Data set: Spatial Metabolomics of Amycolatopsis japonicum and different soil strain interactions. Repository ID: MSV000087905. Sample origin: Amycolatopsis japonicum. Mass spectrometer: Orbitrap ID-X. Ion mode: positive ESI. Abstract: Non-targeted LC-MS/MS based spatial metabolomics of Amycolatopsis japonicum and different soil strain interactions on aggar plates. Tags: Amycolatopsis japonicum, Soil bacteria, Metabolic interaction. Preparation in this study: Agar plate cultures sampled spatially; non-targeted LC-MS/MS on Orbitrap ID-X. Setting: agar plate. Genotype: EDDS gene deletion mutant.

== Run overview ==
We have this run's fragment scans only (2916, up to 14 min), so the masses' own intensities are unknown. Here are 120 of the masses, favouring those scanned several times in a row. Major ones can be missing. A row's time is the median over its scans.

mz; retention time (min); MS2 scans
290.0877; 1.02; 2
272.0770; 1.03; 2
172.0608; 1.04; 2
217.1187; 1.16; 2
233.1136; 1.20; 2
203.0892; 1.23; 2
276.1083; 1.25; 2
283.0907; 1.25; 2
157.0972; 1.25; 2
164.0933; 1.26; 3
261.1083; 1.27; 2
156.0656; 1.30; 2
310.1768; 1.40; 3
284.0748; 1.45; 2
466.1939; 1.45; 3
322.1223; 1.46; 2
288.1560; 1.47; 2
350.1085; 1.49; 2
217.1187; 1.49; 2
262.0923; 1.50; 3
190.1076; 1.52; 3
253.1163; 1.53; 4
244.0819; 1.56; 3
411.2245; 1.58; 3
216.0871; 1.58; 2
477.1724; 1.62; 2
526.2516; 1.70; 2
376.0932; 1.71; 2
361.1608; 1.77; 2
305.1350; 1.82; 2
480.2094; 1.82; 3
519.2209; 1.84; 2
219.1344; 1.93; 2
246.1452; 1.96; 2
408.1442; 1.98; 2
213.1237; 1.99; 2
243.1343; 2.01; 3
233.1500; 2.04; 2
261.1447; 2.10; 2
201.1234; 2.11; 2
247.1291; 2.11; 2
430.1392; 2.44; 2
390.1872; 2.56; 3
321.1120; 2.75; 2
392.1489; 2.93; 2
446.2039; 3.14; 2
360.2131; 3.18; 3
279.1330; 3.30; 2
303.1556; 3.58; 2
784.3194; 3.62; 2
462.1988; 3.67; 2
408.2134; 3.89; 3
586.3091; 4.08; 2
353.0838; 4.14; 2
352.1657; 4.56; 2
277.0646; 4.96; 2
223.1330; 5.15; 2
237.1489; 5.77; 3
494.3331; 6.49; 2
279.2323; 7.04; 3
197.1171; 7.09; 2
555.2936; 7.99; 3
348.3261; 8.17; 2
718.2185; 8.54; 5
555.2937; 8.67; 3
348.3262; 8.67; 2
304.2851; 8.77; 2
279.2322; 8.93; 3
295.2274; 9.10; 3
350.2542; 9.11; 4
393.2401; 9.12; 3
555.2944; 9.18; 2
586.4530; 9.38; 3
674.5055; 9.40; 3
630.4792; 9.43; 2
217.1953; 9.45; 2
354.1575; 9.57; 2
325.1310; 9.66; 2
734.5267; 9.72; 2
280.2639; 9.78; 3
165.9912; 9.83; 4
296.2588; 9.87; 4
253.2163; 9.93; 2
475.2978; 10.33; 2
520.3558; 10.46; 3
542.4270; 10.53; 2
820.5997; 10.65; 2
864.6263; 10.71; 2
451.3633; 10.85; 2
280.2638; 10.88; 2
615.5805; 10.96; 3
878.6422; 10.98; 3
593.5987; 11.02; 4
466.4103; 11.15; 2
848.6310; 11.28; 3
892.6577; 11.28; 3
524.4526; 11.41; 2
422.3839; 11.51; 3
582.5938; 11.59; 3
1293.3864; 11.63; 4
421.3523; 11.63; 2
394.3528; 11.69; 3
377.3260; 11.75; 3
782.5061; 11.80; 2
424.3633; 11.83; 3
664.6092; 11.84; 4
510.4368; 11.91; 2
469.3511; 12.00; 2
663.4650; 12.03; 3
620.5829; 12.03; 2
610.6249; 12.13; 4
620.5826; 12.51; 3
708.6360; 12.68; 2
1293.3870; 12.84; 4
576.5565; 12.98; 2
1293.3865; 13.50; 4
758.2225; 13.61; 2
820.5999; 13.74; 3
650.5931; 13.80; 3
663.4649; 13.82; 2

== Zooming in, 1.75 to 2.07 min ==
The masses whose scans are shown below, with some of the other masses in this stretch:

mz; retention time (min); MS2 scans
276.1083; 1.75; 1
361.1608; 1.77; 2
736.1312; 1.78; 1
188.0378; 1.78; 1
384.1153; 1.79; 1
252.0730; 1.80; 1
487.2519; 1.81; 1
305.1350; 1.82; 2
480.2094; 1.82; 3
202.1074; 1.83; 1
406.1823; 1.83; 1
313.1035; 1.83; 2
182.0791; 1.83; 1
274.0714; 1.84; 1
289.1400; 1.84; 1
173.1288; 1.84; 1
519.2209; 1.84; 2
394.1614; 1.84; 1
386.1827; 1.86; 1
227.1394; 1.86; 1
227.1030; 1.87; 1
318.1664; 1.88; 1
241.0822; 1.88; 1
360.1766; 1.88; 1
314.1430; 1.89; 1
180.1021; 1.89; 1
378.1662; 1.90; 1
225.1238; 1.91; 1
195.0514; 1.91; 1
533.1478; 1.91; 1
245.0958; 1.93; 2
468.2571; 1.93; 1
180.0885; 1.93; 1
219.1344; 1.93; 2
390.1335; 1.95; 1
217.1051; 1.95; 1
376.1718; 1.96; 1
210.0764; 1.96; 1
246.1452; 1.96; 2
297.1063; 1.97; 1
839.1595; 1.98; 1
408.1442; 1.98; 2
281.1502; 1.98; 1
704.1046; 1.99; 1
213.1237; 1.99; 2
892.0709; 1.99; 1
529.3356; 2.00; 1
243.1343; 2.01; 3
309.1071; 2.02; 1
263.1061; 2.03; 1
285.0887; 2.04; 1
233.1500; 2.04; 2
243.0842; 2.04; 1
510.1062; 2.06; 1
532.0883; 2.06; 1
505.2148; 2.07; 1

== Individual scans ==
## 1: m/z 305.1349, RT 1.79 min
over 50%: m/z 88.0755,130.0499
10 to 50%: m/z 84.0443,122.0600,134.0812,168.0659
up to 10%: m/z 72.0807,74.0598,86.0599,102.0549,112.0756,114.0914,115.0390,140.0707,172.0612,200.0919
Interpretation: C12H21N2O7+; most likely C12H20N2O7 as [M+H]+. No structure assigned. Likely class: Carboxylic acids and derivatives.
Peak assignments:
84.0443: C4H6NO+
86.0599: C4H8NO+
88.0755: C4H10NO+
102.0549: C4H8NO2+
115.0390: C5H7O3+
122.0600: C7H8NO+
130.0499: C5H8NO3+
134.0812: C5H12NO3+
140.0707: C7H10NO2+
168.0659: C8H10NO3+
200.0919: C9H14NO4+

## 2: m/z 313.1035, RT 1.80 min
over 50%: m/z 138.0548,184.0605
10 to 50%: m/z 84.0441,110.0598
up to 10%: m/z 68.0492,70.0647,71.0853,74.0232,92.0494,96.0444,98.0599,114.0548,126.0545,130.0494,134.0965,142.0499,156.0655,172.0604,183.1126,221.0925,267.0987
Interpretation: The ion is C13H17N2O7+. Likely class: Carboxylic acids and derivatives.
Peak assignments:
84.0441: C4H6NO+
110.0598: C6H8NO+
114.0548: C5H8NO2+
126.0545: C6H8NO2+
134.0965: C9H12N+
138.0548: C7H8NO2+
156.0655: C7H10NO3+
172.0604: C7H10NO4+
183.1126: C9H15N2O2+
184.0605: C8H10NO4+

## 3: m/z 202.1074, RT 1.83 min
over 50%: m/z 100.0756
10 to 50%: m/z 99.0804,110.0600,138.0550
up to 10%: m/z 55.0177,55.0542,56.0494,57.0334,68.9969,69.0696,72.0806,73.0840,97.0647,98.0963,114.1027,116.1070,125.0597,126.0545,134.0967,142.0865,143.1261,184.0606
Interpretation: The ion is C9H16NO4+.
Peak assignments:
56.0494: C3H6N+
68.9969: C3HO2+
72.0806: C4H10N+
98.0963: C6H12N+
99.0804: C6H11O+
100.0756: C5H10NO+
110.0600: C6H8NO+
125.0597: C7H9O2+
138.0550: C7H8NO2+

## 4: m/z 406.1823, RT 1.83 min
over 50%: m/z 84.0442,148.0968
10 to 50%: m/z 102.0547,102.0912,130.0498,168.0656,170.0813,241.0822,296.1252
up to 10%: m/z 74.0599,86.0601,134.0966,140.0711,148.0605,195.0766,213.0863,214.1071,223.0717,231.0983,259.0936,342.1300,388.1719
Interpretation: C16H28N3O9+; most likely C16H27N3O9 as [M+H]+. No structure assigned.
Peak assignments:
74.0599: C3H8NO+
84.0442: C4H6NO+
102.0547: C4H8NO2+
102.0912: C5H12NO+
130.0498: C5H8NO3+
134.0966: C9H12N+
140.0711: C7H10NO2+
148.0605: C5H10NO4+
148.0968: C6H14NO3+
168.0656: C8H10NO3+
170.0813: C8H12NO3+
195.0766: C9H11N2O3+
241.0822: C10H13N2O5+
296.1252: C15H20O6+•
342.1300: C14H20N3O7+
388.1719: C16H26N3O8+

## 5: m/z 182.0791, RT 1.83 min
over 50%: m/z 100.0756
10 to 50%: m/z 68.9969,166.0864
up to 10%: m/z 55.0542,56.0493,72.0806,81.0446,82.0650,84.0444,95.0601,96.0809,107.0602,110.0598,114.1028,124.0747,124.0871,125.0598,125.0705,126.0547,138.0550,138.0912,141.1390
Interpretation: C7H13NNaO3+; most likely C7H13NO3 as [M+Na]+. No structure assigned.
Peak assignments:
56.0493: C3H6N+
68.9969: C3HO2+
72.0806: C4H10N+
82.0650: C5H8N+
100.0756: C5H10NO+
125.0598: C7H9O2+

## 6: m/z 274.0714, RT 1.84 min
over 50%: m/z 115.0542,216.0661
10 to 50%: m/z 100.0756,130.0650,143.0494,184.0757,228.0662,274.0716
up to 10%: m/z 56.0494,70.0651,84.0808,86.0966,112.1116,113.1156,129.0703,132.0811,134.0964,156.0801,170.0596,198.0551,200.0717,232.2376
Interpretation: The ion is C14H12NO5+.
Peak assignments:
56.0494: C3H6N+
115.0542: C9H7+
129.0703: C10H9+
130.0650: C9H8N+
143.0494: C10H7O+
156.0801: C11H10N+
170.0596: C11H8NO+
184.0757: C12H10NO+
198.0551: C12H8NO2+
216.0661: C12H10NO3+
228.0662: C13H10NO3+
274.0716: precursor

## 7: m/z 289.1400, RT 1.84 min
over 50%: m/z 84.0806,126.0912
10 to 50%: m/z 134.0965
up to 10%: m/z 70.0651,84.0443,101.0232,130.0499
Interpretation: C12H21N2O6+; most likely C12H20N2O6 as [M+H]+. No structure assigned. Likely class: Carboxylic acids and derivatives.
Peak assignments:
84.0443: C4H6NO+
84.0806: C5H10N+
126.0912: C7H12NO+
134.0965: C9H12N+
Possible structures for C12H20N2O6 [M+H]+ (probability):
0.15 6-acetamido-2-(3-carboxypropanoylamino)hexanoic acid, CC(=O)NCCCCC(NC(=O)CCC(=O)O)C(=O)O (in silico)
0.05 CC(=O)NC(CCCCNC(=O)CCC(=O)O)C(=O)O (in silico)
0.80 something else

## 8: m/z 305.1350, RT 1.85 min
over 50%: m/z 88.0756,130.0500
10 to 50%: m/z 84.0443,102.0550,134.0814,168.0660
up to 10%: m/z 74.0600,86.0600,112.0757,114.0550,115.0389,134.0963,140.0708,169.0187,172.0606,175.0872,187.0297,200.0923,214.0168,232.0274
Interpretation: C12H21N2O7+; most likely C12H20N2O7 as [M+H]+. No structure assigned. Likely class: Carboxylic acids and derivatives.
Peak assignments:
84.0443: C4H6NO+
86.0600: C4H8NO+
88.0756: C4H10NO+
102.0550: C4H8NO2+
115.0389: C5H7O3+
130.0500: C5H8NO3+
134.0814: C5H12NO3+
134.0963: C9H12N+
140.0708: C7H10NO2+
168.0660: C8H10NO3+
200.0923: C9H14NO4+

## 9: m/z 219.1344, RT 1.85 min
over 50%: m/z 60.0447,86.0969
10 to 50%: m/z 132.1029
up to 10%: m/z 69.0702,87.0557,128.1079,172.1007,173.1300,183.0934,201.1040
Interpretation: [M+H]+ of C9H18N2O4. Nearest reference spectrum Serylleucine, CC(C)CC(NC(=O)C(N)CO)C(=O)O; the fit is partial, so an isomer is as likely. Compound class: Carboxylic acids and derivatives.
Peak assignments:
60.0447: C2H6NO+
69.0702: C5H9+
86.0969: C5H12N+
87.0557: C3H7N2O+

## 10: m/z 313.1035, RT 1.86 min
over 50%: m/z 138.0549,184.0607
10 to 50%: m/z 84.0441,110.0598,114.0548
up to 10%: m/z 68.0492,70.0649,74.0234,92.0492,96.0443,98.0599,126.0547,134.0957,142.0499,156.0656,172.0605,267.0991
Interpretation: The ion is C13H17N2O7+. Likely class: Carboxylic acids and derivatives.
Peak assignments:
74.0234: C2H4NO2+
84.0441: C4H6NO+
110.0598: C6H8NO+
114.0548: C5H8NO2+
126.0547: C6H8NO2+
138.0549: C7H8NO2+
156.0656: C7H10NO3+
172.0605: C7H10NO4+
184.0607: C8H10NO4+

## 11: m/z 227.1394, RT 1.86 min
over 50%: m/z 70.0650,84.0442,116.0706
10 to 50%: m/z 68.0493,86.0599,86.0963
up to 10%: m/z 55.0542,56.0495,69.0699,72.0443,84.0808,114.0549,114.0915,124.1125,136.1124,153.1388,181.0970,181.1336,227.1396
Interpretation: C11H19N2O3+; most likely C11H18N2O3 as [M+H]+. No structure assigned. Likely class: Carboxylic acids and derivatives.
Peak assignments:
68.0493: C4H6N+
70.0650: C4H8N+
84.0442: C4H6NO+
86.0599: C4H8NO+
86.0963: C5H12N+
114.0549: C5H8NO2+
116.0706: C5H10NO2+
227.1396: precursor
Possible structures for C11H18N2O3 [M+H]+ (probability):
0.09 CC(C)CC1NC(=O)C2C(O)CCN2C1=O
0.07 cyclo(2-Hydroxy-Pro-Leu), CC(C)CC1NC(=O)C2(O)CCCN2C1=O
0.84 something else

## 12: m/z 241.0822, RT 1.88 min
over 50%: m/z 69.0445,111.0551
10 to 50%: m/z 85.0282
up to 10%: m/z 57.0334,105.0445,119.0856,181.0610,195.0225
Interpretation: The ion is C10H13N2O5+.
Peak assignments:
57.0334: C3H5O+
69.0445: C3H5N2+
85.0282: C4H5O2+
111.0551: C5H7N2O+
181.0610: C8H9N2O3+

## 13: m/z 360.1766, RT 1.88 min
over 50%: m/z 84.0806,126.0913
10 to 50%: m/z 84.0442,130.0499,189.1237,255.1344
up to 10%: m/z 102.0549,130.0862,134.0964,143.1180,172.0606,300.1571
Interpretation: C15H26N3O7+; most likely C15H25N3O7 as [M+H]+. No structure assigned. Likely class: Carboxylic acids and derivatives.
Peak assignments:
84.0442: C4H6NO+
84.0806: C5H10N+
126.0913: C7H12NO+
130.0499: C5H8NO3+
134.0964: C9H12N+
189.1237: C8H17N2O3+
255.1344: C12H19N2O4+
Possible structures for C15H25N3O7 [M+H]+ (probability):
0.16 CC(=O)NCCCCC(NC(=O)CCC(NC(C)=O)C(=O)O)C(=O)O (in silico)
0.03 CC(=O)NC(CCCCNC(=O)CCC(NC(C)=O)C(=O)O)C(=O)O (in silico)
0.81 something else

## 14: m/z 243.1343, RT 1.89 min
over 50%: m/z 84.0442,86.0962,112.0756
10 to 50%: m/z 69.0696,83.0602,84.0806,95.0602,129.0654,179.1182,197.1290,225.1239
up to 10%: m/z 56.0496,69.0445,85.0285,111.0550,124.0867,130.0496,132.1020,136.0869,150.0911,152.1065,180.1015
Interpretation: The ion is C11H19N2O4+.
Peak assignments:
56.0496: C3H6N+
69.0445: C3H5N2+
69.0696: C5H9+
83.0602: C4H7N2+
84.0442: C4H6NO+
84.0806: C5H10N+
85.0285: C4H5O2+
86.0962: C5H12N+
95.0602: C5H7N2+
111.0550: C5H7N2O+
112.0756: C6H10NO+
129.0654: C5H9N2O2+
130.0496: C5H8NO3+
132.1020: C6H14NO2+
150.0911: C9H12NO+
152.1065: C9H14NO+
179.1182: C10H15N2O+
180.1015: C10H14NO2+
197.1290: C10H17N2O2+
225.1239: C11H17N2O3+

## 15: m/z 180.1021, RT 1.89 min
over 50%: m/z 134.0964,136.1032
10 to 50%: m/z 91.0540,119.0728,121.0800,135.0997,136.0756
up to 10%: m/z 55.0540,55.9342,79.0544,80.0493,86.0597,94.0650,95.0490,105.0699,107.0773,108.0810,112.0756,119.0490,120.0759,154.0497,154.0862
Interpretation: C10H14NO2+; most likely C10H13NO2 as [M+H]+. No structure assigned.
Peak assignments:
55.0540: C4H7+
79.0544: C6H7+
80.0493: C5H6N+
86.0597: C4H8NO+
91.0540: C7H7+
94.0650: C6H8N+
95.0490: C6H7O+
105.0699: C8H9+
108.0810: C7H10N+
112.0756: C6H10NO+
119.0490: C8H7O+
119.0728: C8H9N+•
134.0964: C9H12N+
136.0756: C8H10NO+
154.0862: C8H12NO2+
Possible structures for C10H13NO2 [M+H]+ (probability):
0.11 CC(N)(Cc1ccccc1)C(=O)O
0.04 N-Methylphenylalanine, CNC(Cc1ccccc1)C(=O)O
0.03 2-methyl-phenylalanine, Cc1ccccc1CC(N)C(=O)O
0.82 something else

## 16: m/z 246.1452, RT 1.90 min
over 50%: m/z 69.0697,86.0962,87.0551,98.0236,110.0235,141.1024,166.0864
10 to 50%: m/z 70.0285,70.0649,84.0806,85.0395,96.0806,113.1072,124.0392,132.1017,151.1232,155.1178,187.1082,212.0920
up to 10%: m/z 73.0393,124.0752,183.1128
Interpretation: C10H20N3O4+; most likely C10H19N3O4 as [M+H]+. No structure assigned. Likely class: Carboxylic acids and derivatives.
Peak assignments:
69.0697: C5H9+
70.0285: C3H4NO+
70.0649: C4H8N+
73.0393: C2H5N2O+
84.0806: C5H10N+
85.0395: C3H5N2O+
86.0962: C5H12N+
87.0551: C3H7N2O+
96.0806: C6H10N+
98.0236: C4H4NO2+
110.0235: C5H4NO2+
113.1072: C6H13N2+
124.0392: C6H6NO2+
124.0752: C7H10NO+
132.1017: C6H14NO2+
141.1024: C7H13N2O+
151.1232: C9H15N2+
155.1178: C8H15N2O+
166.0864: C9H12NO2+
183.1128: C9H15N2O2+
187.1082: C8H15N2O3+
Possible structures for C10H19N3O4 [M+H]+ (probability):
0.18 Asparaginyl-Isoleucine, CCC(C)C(NC(=O)C(N)CC(N)=O)C(=O)O
0.04 Asn-Leu, CC(C)CC(NC(=O)C(N)CC(N)=O)C(=O)O
0.78 something else

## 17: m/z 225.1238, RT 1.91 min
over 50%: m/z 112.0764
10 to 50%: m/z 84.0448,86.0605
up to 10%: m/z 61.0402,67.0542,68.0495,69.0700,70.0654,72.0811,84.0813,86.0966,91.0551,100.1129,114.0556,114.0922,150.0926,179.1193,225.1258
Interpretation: The ion is C11H17N2O3+.
Peak assignments:
69.0700: C5H9+
84.0448: C4H6NO+
84.0813: C5H10N+
86.0605: C4H8NO+
86.0966: C5H12N+
112.0764: C6H10NO+
114.0556: C5H8NO2+
225.1258: precursor
Possible structures for C11H16N2O3 [M+H]+ (probability):
0.06 O=C1C2CCCCN2C(=O)C2(O)CCCN12 (in silico)
0.05 CC1CC2C(=O)N3CC(O)CC3C(=O)N2C1
0.04 5-hydroxy-1,7-diazatricyclo[7.4.0.03,7]tridecane-2,8-dione, O=C1C2CC(O)CN2C(=O)C2CCCCN12
0.85 something else

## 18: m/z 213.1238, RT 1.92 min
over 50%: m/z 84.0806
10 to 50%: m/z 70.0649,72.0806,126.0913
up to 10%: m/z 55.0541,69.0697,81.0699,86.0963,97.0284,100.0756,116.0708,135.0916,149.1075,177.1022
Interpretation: The ion is C10H17N2O3+. Possibly formed in the source.
Peak assignments:
55.0541: C4H7+
70.0649: C4H8N+
72.0806: C4H10N+
84.0806: C5H10N+
86.0963: C5H12N+
100.0756: C5H10NO+
126.0913: C7H12NO+
135.0916: C8H11N2+
177.1022: C10H13N2O+

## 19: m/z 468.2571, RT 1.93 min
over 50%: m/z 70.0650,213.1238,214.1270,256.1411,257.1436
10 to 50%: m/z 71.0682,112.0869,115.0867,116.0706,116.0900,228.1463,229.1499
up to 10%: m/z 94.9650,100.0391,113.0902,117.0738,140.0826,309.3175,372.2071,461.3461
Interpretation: C20H34N7O6+; most likely C20H33N7O6 as [M+H]+. No structure assigned. Likely class: Polypeptides.
Peak assignments:
70.0650: C4H8N+
100.0391: C4H6NO2+
112.0869: C5H10N3+
115.0867: C5H11N2O+
116.0706: C5H10NO2+
213.1238: C10H17N2O3+
256.1411: C10H18N5O3+

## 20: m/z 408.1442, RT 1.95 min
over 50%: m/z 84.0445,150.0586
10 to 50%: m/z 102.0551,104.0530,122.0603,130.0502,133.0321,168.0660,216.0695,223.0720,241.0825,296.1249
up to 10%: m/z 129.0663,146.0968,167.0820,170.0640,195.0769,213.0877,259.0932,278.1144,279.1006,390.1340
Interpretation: Level 3: related to the [M+H]+ ion of gamma-Glutamylmethionine, CSCCC(N=C(O)CCC(N)C(=O)O)C(=O)O, with +C5H7NO3 (+129.0426 Da). So [M+H]+ of C15H25N3O8S. The scaffold is a hypothesis.
Peak assignments:
84.0445: C4H6NO+
102.0551: C4H8NO2+
104.0530: C4H10NS+
122.0603: C7H8NO+
130.0502: C5H8NO3+
133.0321: C5H9O2S+
150.0586: C5H12NO2S+
168.0660: C8H10NO3+
170.0640: C8H12NOS+
213.0877: C9H13N2O4+
216.0695: C9H14NO3S+
259.0932: C10H15N2O6+
279.1006: C10H19N2O5S+
390.1340: C15H24N3O7S+

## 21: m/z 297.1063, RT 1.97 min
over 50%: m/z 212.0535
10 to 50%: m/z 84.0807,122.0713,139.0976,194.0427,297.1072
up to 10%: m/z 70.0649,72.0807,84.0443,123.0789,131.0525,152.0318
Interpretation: C11H18N2NaO6+; most likely C11H18N2O6 as [M+Na]+. No structure assigned. Likely class: Carboxylic acids and derivatives.
Peak assignments:
70.0649: C4H8N+
72.0807: C4H10N+
84.0443: C4H6NO+
84.0807: C5H10N+
123.0789: C6H12NaO+
152.0318: C5H7NNaO3+
194.0427: C7H9NNaO4+
212.0535: C7H11NNaO5+
297.1072: precursor
Possible structures for C11H18N2O6 [M+Na]+ (probability):
0.09 CCC(NC(=O)C(CCC(=O)O)NC(C)=O)C(=O)O (in silico)
0.03 CCC(NC(=O)CCC(NC(C)=O)C(=O)O)C(=O)O (in silico)
0.88 something else

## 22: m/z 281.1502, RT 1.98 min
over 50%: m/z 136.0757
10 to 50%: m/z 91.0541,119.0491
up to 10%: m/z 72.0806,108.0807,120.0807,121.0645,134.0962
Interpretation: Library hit: Tyrosyl-Valine; C14H20N2O4; [M+H]+; CC(C)C(NC(=O)C(N)Cc1ccc(O)cc1)C(=O)O. Regioisomers cannot be ruled out by MS2. Compound class: Organic acids and derivatives / Carboxylic acids and derivatives.
Peak assignments:
72.0806: C4H10N+ valine immonium
91.0541: C7H7+ benzyl/tropylium
119.0491: C8H7O+
121.0645: C8H9O+
136.0757: C8H10NO+ tyrosine immonium

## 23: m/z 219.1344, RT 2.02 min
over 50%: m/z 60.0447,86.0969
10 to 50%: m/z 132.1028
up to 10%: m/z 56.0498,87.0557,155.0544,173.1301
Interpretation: Putatively Serylleucine (C9H18N2O4, [M+H]+): CC(C)CC(NC(=O)C(N)CO)C(=O)O Isomers are not excluded. Compound class: Organic acids and derivatives / Carboxylic acids and derivatives.
Peak assignments:
60.0447: C2H6NO+
86.0969: C5H12N+
87.0557: C3H7N2O+

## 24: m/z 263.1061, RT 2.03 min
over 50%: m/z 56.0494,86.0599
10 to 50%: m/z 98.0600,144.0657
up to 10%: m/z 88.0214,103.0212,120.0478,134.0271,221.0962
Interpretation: The ion is C10H19N2O4S+. Likely class: Carboxylic acids and derivatives.
Peak assignments:
56.0494: C3H6N+
86.0599: C4H8NO+
88.0214: C3H6NS+
98.0600: C5H8NO+
144.0657: C6H10NO3+

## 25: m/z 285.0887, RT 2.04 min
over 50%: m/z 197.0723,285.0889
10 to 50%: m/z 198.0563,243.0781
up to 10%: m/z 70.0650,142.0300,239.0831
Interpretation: Tentatively 2-acetamido-4-(2-acetamidoethylsulfanyl)butanoic acid, CC(=O)NCCSCCC(NC(C)=O)C(=O)O (C10H18N2O4S, [M+Na]+). Likely class: Carboxylic acids and derivatives. This ion alone may not settle the call.
Peak assignments:
142.0300: C4H9NNaOS+
197.0723: C7H14N2NaOS+
198.0563: C7H13NNaO2S+
243.0781: C8H16N2NaO3S+
285.0889: precursor

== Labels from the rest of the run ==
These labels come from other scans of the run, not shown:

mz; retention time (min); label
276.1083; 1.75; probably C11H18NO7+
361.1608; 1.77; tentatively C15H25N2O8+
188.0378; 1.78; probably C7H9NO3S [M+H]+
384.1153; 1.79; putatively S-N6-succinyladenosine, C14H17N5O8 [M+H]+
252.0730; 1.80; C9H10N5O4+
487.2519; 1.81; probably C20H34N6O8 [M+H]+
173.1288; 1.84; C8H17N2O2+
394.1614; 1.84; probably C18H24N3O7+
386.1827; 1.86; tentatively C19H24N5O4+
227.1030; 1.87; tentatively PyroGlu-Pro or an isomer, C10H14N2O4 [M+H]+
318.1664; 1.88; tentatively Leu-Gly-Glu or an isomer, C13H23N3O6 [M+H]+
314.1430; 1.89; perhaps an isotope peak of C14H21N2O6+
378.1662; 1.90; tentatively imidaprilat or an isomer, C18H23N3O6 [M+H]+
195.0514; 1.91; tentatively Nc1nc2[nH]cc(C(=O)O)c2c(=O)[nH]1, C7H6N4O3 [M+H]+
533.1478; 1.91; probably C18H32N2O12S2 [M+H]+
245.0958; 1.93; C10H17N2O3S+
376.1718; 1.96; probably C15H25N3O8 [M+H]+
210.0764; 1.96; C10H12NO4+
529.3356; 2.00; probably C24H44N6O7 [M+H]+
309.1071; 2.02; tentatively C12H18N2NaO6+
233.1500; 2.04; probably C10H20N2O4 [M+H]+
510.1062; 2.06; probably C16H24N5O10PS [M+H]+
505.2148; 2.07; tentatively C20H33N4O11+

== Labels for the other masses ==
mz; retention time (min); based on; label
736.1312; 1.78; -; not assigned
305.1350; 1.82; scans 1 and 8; probably C12H20N2O7 [M+H]+
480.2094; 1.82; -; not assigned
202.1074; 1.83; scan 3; C9H16NO4+
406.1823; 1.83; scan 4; probably C16H27N3O9 [M+H]+
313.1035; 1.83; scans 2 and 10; C13H17N2O7+
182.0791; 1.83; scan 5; probably C7H13NO3 [M+Na]+
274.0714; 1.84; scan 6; C14H12NO5+
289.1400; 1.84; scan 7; probably C12H20N2O6 [M+H]+
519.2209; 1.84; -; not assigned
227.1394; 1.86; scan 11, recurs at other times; probably C11H18N2O3 [M+H]+ (perhaps background, or a peak's tail)
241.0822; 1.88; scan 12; C10H13N2O5+
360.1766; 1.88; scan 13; probably C15H25N3O7 [M+H]+
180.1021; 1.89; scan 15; probably C10H13NO2 [M+H]+
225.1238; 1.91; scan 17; C11H17N2O3+
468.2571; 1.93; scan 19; probably C20H33N7O6 [M+H]+
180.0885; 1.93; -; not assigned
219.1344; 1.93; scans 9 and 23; putatively Serylleucine or an isomer, C9H18N2O4 [M+H]+
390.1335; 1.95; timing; probably [M+H-H2O]+ of the molecule that gives 408.1442 (C15H25N3O8S)
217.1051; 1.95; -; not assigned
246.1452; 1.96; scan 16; probably C10H19N3O4 [M+H]+
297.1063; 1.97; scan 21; probably C11H18N2O6 [M+Na]+
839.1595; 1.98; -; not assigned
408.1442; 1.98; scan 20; probably C15H25N3O8S [M+H]+
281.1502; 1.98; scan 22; putatively Tyrosyl-Valine, C14H20N2O4 [M+H]+
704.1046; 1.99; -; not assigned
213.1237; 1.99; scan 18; C10H17N2O3+
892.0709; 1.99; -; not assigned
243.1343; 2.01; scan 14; C11H19N2O4+
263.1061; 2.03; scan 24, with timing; probably [M+H]+ of the molecule that gives 285.0887 (C10H18N2O4S)
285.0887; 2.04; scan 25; tentatively 2-acetamido-4-(2-acetamidoethylsulfanyl)butanoic acid, C10H18N2O4S [M+Na]+
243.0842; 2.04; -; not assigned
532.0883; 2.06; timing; probably [M+Na]+ of the molecule that gives 510.1062 (C16H24N5O10PS)

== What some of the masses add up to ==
- At 1.98 min, 2 masses probably come from one molecule, C15H25N3O8S: 408.1442 [M+H]+ and 390.1335 [M+H-H2O]+.
- At 2.04 min, 2 masses probably come from one molecule, tentatively 2-acetamido-4-(2-acetamidoethylsulfanyl)butanoic acid (C10H18N2O4S): 285.0887 [M+Na]+ and 263.1061 [M+H]+.
- At 2.06 min, 2 masses probably come from one molecule, C16H24N5O10PS: 510.1062 [M+H]+ and 532.0883 [M+Na]+.